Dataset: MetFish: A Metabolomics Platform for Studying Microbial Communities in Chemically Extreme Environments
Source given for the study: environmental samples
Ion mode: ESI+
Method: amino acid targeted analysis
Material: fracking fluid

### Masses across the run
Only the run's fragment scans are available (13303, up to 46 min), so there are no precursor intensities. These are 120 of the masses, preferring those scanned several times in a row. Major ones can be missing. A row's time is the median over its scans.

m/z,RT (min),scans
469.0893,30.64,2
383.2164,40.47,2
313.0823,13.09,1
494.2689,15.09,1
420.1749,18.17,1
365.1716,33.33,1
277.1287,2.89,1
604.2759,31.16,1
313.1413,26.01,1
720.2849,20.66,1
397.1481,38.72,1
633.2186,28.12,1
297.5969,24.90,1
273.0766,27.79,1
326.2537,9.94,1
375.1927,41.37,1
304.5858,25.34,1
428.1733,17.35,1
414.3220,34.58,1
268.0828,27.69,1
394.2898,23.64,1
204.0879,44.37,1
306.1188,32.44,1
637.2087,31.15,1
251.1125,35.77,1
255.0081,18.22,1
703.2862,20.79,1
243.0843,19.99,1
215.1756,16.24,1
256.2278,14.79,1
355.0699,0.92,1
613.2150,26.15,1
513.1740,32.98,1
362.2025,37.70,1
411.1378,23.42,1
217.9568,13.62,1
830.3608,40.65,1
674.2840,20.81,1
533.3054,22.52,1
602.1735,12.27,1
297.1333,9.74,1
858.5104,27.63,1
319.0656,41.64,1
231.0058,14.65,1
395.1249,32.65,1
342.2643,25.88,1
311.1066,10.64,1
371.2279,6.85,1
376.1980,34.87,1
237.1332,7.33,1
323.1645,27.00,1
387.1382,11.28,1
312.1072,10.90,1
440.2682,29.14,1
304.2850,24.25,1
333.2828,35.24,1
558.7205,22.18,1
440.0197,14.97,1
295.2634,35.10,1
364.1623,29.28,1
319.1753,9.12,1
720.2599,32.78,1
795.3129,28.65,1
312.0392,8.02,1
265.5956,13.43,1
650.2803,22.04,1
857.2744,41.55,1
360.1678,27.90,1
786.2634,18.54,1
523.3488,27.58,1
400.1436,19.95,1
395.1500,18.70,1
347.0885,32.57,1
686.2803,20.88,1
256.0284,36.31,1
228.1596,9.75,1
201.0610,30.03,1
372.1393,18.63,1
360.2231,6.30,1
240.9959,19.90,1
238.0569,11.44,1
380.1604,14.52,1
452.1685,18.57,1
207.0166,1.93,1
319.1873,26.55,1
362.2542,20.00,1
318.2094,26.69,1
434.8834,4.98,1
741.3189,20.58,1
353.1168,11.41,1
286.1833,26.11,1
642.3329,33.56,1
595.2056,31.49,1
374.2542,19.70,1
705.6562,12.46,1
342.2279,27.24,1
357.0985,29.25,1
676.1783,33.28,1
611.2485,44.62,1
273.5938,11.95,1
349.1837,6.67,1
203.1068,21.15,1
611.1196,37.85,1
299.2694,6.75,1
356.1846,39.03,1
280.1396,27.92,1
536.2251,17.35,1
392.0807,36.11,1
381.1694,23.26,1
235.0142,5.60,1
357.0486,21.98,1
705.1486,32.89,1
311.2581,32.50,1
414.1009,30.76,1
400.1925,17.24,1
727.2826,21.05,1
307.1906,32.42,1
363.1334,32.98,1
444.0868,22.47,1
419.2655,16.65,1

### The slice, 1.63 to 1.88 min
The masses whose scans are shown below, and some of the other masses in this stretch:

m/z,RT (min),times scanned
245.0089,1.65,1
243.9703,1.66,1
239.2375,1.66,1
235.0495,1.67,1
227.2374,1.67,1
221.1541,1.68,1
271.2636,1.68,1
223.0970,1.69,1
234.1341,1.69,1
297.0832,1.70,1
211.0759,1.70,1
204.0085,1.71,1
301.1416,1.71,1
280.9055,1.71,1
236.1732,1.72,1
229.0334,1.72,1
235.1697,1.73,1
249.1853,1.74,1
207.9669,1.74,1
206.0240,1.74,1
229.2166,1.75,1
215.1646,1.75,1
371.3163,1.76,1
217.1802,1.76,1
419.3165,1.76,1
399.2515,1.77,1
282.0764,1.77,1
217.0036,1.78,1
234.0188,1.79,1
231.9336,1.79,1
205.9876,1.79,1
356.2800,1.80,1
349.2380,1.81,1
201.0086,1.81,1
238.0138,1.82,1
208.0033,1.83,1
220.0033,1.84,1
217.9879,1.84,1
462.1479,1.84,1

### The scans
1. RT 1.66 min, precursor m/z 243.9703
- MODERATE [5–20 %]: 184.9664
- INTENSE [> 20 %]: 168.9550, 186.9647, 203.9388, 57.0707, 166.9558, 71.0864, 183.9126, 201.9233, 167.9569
Neutral losses: C3H6 to 201.9233. No formula scored well. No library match.

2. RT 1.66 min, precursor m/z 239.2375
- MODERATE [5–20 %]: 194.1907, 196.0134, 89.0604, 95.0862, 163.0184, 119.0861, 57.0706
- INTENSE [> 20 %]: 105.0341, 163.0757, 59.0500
Ion formula probably C16H31O+.

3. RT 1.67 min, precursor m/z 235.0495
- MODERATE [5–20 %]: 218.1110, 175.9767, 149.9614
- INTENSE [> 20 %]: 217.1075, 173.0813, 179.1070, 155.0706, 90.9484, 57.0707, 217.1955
Likely metal adduct ion. A better scan would help confirm this.

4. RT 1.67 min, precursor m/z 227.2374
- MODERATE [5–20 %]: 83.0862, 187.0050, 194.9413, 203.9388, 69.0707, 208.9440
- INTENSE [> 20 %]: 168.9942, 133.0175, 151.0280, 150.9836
Ion formula probably C15H31O+. The call may need more than this one scan. Some main peaks are unassigned, so the spectrum may be mixed.

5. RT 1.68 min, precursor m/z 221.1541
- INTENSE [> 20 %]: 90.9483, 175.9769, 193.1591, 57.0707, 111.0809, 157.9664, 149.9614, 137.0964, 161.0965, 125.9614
Ion formula C14H21O2+; adduct and structure open. Some main peaks are unassigned, so the spectrum may be mixed.

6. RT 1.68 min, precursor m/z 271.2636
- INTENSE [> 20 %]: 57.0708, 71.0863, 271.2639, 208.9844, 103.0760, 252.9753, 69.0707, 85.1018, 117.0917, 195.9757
Ion C17H35O2+, likely [M+H]+ of C17H34O2; structure open. Class: Fatty Acyls.
Chance of each structure for C17H34O2 [M+H]+:
  36% Methyl hexadecanoate, CCCCCCCCCCCCCCCC(=O)OC
  64% other
Peak formulas, by exact mass:
  57.0708: C4H9+
  69.0707: C5H9+
  71.0863: C5H11+
  85.1018: C6H13+
  103.0760: C5H11O2+
  117.0917: C6H13O2+
  271.2639: C17H35O2+ (precursor)

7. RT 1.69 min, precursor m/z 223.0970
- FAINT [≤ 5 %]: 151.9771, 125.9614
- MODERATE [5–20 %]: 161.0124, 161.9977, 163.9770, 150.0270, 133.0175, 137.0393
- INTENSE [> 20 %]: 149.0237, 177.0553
Likely Diethyl phthalate, CCOC(=O)c1ccccc1C(=O)OCC (C12H14O4, [M+H]+).
Chance of each structure for C12H14O4 [M+H]+:
  83% Diethyl phthalate, CCOC(=O)c1ccccc1C(=O)OCC
  17% other
Peak formulas, by exact mass:
  149.0237: C8H5O3+
  177.0553: C10H9O3+

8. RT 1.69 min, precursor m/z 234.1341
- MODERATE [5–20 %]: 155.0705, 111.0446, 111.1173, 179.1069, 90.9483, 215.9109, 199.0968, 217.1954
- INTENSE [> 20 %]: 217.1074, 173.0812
Ion formula C10H20NO5+; adduct and structure open.
Peak formulas, by exact mass:
  111.0446: C6H7O2+
  111.1173: C8H15+
  155.0705: C8H11O3+
  173.0812: C8H13O4+
  199.0968: C10H15O4+
  217.1074: C10H17O5+

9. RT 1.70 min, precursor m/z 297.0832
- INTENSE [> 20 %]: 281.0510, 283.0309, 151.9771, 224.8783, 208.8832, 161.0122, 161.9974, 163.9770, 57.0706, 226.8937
Fragments with one fitting formula: 57.0706 C4H9+. No formula scored well. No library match.

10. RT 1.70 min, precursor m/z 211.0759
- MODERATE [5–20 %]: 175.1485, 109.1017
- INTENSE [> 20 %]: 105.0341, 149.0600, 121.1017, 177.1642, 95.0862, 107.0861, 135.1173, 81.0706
Ion formula probably C14H11O2+. The call may need more than this one scan.

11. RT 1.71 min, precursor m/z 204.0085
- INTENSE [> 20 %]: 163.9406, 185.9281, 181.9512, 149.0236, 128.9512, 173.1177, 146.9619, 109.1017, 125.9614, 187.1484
Reads as iron adduct ion (FeC6H12O4+).

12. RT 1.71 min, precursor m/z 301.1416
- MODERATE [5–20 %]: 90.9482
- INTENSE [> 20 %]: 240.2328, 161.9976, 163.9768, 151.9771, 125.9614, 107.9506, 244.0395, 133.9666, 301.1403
Ion formula C16H22NaO4+; adduct and structure open. This ion alone may not settle the call. Some main peaks are unassigned, so the spectrum may be mixed.

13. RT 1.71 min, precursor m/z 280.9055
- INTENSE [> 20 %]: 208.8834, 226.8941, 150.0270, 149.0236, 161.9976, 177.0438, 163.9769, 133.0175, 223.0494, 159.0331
No formula scored well. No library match.

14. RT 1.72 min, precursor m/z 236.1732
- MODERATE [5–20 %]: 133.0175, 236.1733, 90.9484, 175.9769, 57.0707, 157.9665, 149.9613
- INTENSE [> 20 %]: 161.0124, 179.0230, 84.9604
Ion formula probably C15H23O2+. What was isolated is the M+1 isotope of that ion.

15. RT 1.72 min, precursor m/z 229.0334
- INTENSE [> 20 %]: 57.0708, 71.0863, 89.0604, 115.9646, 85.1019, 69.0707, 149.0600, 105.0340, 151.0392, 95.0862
Fragments with one fitting formula: 89.0604 C4H9O2+. No formula scored well. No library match.

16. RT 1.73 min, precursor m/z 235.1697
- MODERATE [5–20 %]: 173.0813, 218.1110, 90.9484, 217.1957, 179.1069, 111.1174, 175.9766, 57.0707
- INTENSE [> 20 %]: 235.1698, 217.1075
Ion C15H23O2+, likely [M+H]+ of C15H22O2; structure open.

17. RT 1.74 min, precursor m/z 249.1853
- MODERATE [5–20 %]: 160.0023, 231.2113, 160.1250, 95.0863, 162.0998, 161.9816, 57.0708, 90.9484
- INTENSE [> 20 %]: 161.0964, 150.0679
Ion formula C16H25O2+; adduct and structure open. May be an in-source fragment.
Peak formulas, by exact mass:
  57.0708: C4H9+
  95.0863: C7H11+
  150.0679: C9H10O2+•
  161.0964: C11H13O+

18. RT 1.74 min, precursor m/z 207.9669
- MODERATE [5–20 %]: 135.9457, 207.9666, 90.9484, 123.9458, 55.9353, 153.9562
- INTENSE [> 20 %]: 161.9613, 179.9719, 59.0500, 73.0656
Likely inorganic or metal-containing ion.

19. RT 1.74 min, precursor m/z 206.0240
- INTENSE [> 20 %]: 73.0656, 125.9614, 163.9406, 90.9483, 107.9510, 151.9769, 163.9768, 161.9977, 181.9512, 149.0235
Likely inorganic or metal-containing ion.

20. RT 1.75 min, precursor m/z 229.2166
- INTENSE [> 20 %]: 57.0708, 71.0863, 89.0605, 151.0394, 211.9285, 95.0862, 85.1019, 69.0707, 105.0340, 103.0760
Ion C14H29O2+, likely [M+H]+ of C14H28O2; structure open.
Peak formulas, by exact mass:
  57.0708: C4H9+
  69.0707: C5H9+
  71.0863: C5H11+
  85.1019: C6H13+
  95.0862: C7H11+
  103.0760: C5H11O2+

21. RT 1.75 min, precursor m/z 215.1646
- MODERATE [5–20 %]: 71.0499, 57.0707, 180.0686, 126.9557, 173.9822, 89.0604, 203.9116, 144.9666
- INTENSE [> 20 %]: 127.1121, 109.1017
Ion C12H23O3+, likely [M+H]+ of C12H22O3; structure open.
Peak formulas, by exact mass:
  57.0707: C4H9+
  71.0499: C4H7O+
  109.1017: C8H13+
  127.1121: C8H15O+

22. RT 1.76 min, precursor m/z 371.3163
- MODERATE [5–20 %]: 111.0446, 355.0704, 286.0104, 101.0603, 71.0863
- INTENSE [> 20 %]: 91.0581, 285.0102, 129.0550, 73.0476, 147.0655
Ion formula C22H43O4+; adduct and structure open. Some main peaks are unassigned, so the spectrum may be mixed.

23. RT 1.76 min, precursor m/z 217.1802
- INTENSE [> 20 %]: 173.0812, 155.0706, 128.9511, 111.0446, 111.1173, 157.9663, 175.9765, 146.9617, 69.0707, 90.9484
Ion C12H25O3+, likely [M+H]+ of C12H24O3; structure open. Some main peaks are unassigned, so the spectrum may be mixed.

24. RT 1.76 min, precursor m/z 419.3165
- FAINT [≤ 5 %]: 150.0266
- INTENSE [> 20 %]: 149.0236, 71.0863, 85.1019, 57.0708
Ion C26H43O4+, likely [M+H]+ of C26H42O4; structure open.
Peak formulas, by exact mass:
  57.0708: C4H9+
  71.0863: C5H11+
  85.1019: C6H13+
  149.0236: C8H5O3+

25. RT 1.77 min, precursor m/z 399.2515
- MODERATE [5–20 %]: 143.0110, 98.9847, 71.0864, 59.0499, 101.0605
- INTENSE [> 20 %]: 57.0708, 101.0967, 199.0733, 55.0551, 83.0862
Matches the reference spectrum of Tri(butoxyethyl)phosphate. Formula C18H39O7P, ion [M+H]+, structure CCCCOCCOP(=O)(OCCOCCCC)OCCOCCCC.
Peak formulas, by exact mass:
  55.0551: C4H7+
  57.0708: C4H9+ from *CCCC
  59.0499: C3H7O+
  83.0862: C6H11+
  98.9847: H4O4P+
  101.0967: C6H13O+ from *CCOCCCC
  143.0110: C2H8O5P+
  199.0733: C6H16O5P+

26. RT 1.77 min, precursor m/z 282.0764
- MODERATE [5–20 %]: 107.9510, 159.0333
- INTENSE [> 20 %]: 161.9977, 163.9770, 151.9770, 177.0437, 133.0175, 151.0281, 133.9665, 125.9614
No formula scored well. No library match.

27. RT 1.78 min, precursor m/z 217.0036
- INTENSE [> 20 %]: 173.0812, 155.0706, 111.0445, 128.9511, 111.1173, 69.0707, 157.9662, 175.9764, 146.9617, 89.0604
Likely inorganic or metal-containing ion.

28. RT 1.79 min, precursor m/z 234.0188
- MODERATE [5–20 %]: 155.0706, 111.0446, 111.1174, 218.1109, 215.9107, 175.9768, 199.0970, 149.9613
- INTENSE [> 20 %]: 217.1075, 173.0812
Fragments with one fitting formula: 111.0446 C6H7O2+. No formula scored well. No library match.

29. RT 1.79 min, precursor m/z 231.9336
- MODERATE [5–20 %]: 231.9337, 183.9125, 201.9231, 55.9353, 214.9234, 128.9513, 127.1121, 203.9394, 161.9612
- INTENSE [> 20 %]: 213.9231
Likely inorganic or metal-containing ion.

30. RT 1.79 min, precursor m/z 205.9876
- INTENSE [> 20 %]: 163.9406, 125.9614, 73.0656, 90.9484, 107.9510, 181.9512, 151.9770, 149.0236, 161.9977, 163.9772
Likely inorganic or metal-containing ion.

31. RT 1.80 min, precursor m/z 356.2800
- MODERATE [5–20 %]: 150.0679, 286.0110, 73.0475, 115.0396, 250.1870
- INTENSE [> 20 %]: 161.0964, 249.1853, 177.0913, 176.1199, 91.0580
Ion C20H38NO4+, likely [M+NH4]+ of C20H34O4; structure open.
Chance of each structure for C20H34O4 [M+NH4]+:
  33% 1,4-bis(2-tert-butylperoxypropan-2-yl)benzene, CC(C)(C)OOC(C)(C)c1ccc(C(C)(C)OOC(C)(C)C)cc1
  67% other
Peak formulas, by exact mass:
  115.0396: C5H7O3+
  150.0679: C9H10O2+•
  161.0964: C11H13O+
  176.1199: C12H16O+•
  177.0913: C11H13O2+

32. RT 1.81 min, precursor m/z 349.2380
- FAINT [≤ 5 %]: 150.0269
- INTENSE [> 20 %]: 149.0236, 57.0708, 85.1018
[M+H]+ of C21H32O4; a weak lead is 2-O-(8-methylnonyl) 1-O-propyl benzene-1,2-dicarboxylate, CCCOC(=O)c1ccccc1C(=O)OCCCCCCCC(C)C or something close to it. Class: Benzene and substituted derivatives.
Peak formulas, by exact mass:
  57.0708: C4H9+
  85.1018: C6H13+
  149.0236: C8H5O3+

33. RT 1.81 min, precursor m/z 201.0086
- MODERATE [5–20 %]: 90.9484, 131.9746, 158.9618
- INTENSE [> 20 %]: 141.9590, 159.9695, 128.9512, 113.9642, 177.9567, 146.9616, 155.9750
Likely inorganic or metal-containing ion.

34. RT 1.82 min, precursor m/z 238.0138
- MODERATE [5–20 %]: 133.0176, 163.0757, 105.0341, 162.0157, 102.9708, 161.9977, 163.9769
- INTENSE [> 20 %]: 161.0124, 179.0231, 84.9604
Reads as calcium adduct ion (CaC8H7N4ONa+).

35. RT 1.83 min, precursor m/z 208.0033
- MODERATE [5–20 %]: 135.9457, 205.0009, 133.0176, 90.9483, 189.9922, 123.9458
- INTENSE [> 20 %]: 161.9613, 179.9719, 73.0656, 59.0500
Likely inorganic or metal-containing ion.

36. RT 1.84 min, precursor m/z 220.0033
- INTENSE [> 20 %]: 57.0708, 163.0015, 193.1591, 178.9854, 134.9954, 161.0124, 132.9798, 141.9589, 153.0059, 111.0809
No formula scored well. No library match.

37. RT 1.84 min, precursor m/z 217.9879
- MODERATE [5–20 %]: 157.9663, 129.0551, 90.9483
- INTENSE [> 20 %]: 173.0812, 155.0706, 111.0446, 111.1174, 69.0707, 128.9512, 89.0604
Neutral losses: C2H4O2 to 157.9663. No formula scored well. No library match.

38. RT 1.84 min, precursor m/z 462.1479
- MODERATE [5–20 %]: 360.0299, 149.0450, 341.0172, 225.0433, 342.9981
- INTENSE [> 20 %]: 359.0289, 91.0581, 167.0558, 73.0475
Likely siloxane background ion.

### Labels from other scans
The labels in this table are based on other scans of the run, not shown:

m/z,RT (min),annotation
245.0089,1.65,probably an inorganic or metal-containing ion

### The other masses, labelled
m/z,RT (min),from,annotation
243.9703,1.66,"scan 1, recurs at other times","unassigned (perhaps background, or a peak's tail)"
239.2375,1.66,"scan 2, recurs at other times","tentatively C16H31O+ (perhaps background, or a peak's tail)"
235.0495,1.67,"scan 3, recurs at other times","probably a metal adduct ion (perhaps background, or a peak's tail)"
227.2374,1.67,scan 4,tentatively C15H31O+ (the spectrum may be mixed)
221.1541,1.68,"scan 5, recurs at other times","probably C14H21O2+ (the spectrum may be mixed) (perhaps background, or a peak's tail)"
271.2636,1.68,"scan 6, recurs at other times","probably C17H34O2 [M+H]+ (perhaps background, or a peak's tail)"
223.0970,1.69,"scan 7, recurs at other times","likely Diethyl phthalate, C12H14O4 [M+H]+, usually a lab contaminant (perhaps background, or a peak's tail)"
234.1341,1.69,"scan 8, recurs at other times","C10H20NO5+ (perhaps background, or a peak's tail)"
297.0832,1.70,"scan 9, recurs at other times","unassigned (perhaps background, or a peak's tail)"
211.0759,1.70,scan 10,tentatively C14H11O2+
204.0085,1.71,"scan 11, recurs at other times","probably an iron adduct ion (perhaps background, or a peak's tail)"
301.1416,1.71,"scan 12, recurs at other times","probably C16H22NaO4+ (the spectrum may be mixed) (perhaps background, or a peak's tail)"
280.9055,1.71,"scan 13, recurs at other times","unassigned (perhaps background, or a peak's tail)"
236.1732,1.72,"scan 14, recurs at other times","perhaps an isotope peak of C15H23O2+ (perhaps background, or a peak's tail)"
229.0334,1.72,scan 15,unassigned
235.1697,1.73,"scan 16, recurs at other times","probably C15H22O2 [M+H]+ (perhaps background, or a peak's tail)"
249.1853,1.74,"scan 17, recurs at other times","C16H25O2+ (perhaps background, or a peak's tail)"
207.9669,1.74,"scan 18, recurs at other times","probably an inorganic or metal-containing ion (perhaps background, or a peak's tail)"
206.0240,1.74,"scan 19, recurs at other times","probably an inorganic or metal-containing ion (perhaps background, or a peak's tail)"
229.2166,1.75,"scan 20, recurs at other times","probably C14H28O2 [M+H]+ (perhaps background, or a peak's tail)"
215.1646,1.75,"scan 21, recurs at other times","probably C12H22O3 [M+H]+ (perhaps background, or a peak's tail)"
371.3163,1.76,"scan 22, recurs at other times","probably C22H43O4+ (the spectrum may be mixed) (perhaps background, or a peak's tail)"
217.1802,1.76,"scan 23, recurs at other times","probably C12H24O3 [M+H]+ (the spectrum may be mixed) (perhaps background, or a peak's tail)"
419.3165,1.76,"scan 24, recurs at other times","probably C26H42O4 [M+H]+ (perhaps background, or a peak's tail)"
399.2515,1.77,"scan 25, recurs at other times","putatively Tri(butoxyethyl)phosphate, C18H39O7P [M+H]+, usually a lab contaminant (perhaps background, or a peak's tail)"
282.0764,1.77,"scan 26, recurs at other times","unassigned (perhaps background, or a peak's tail)"
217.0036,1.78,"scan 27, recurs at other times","probably an inorganic or metal-containing ion (perhaps background, or a peak's tail)"
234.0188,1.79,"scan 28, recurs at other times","unassigned (perhaps background, or a peak's tail)"
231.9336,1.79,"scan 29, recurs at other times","probably an inorganic or metal-containing ion (perhaps background, or a peak's tail)"
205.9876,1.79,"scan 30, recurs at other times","probably an inorganic or metal-containing ion (perhaps background, or a peak's tail)"
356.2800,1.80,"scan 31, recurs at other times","probably C20H34O4 [M+NH4]+ (perhaps background, or a peak's tail)"
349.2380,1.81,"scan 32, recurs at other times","tentatively 2-O-(8-methylnonyl) 1-O-propyl benzene-1,2-dicarboxylate or an isomer, C21H32O4 [M+H]+, usually a lab contaminant (perhaps background, or a peak's tail)"
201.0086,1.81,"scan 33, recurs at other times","probably an inorganic or metal-containing ion (perhaps background, or a peak's tail)"
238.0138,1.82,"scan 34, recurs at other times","probably a calcium adduct ion (perhaps background, or a peak's tail)"
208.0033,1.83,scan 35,probably an inorganic or metal-containing ion
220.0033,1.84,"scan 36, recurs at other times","unassigned (perhaps background, or a peak's tail)"
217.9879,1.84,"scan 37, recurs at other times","unassigned (perhaps background, or a peak's tail)"
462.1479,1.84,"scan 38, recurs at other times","probably a siloxane background ion (perhaps background, or a peak's tail)"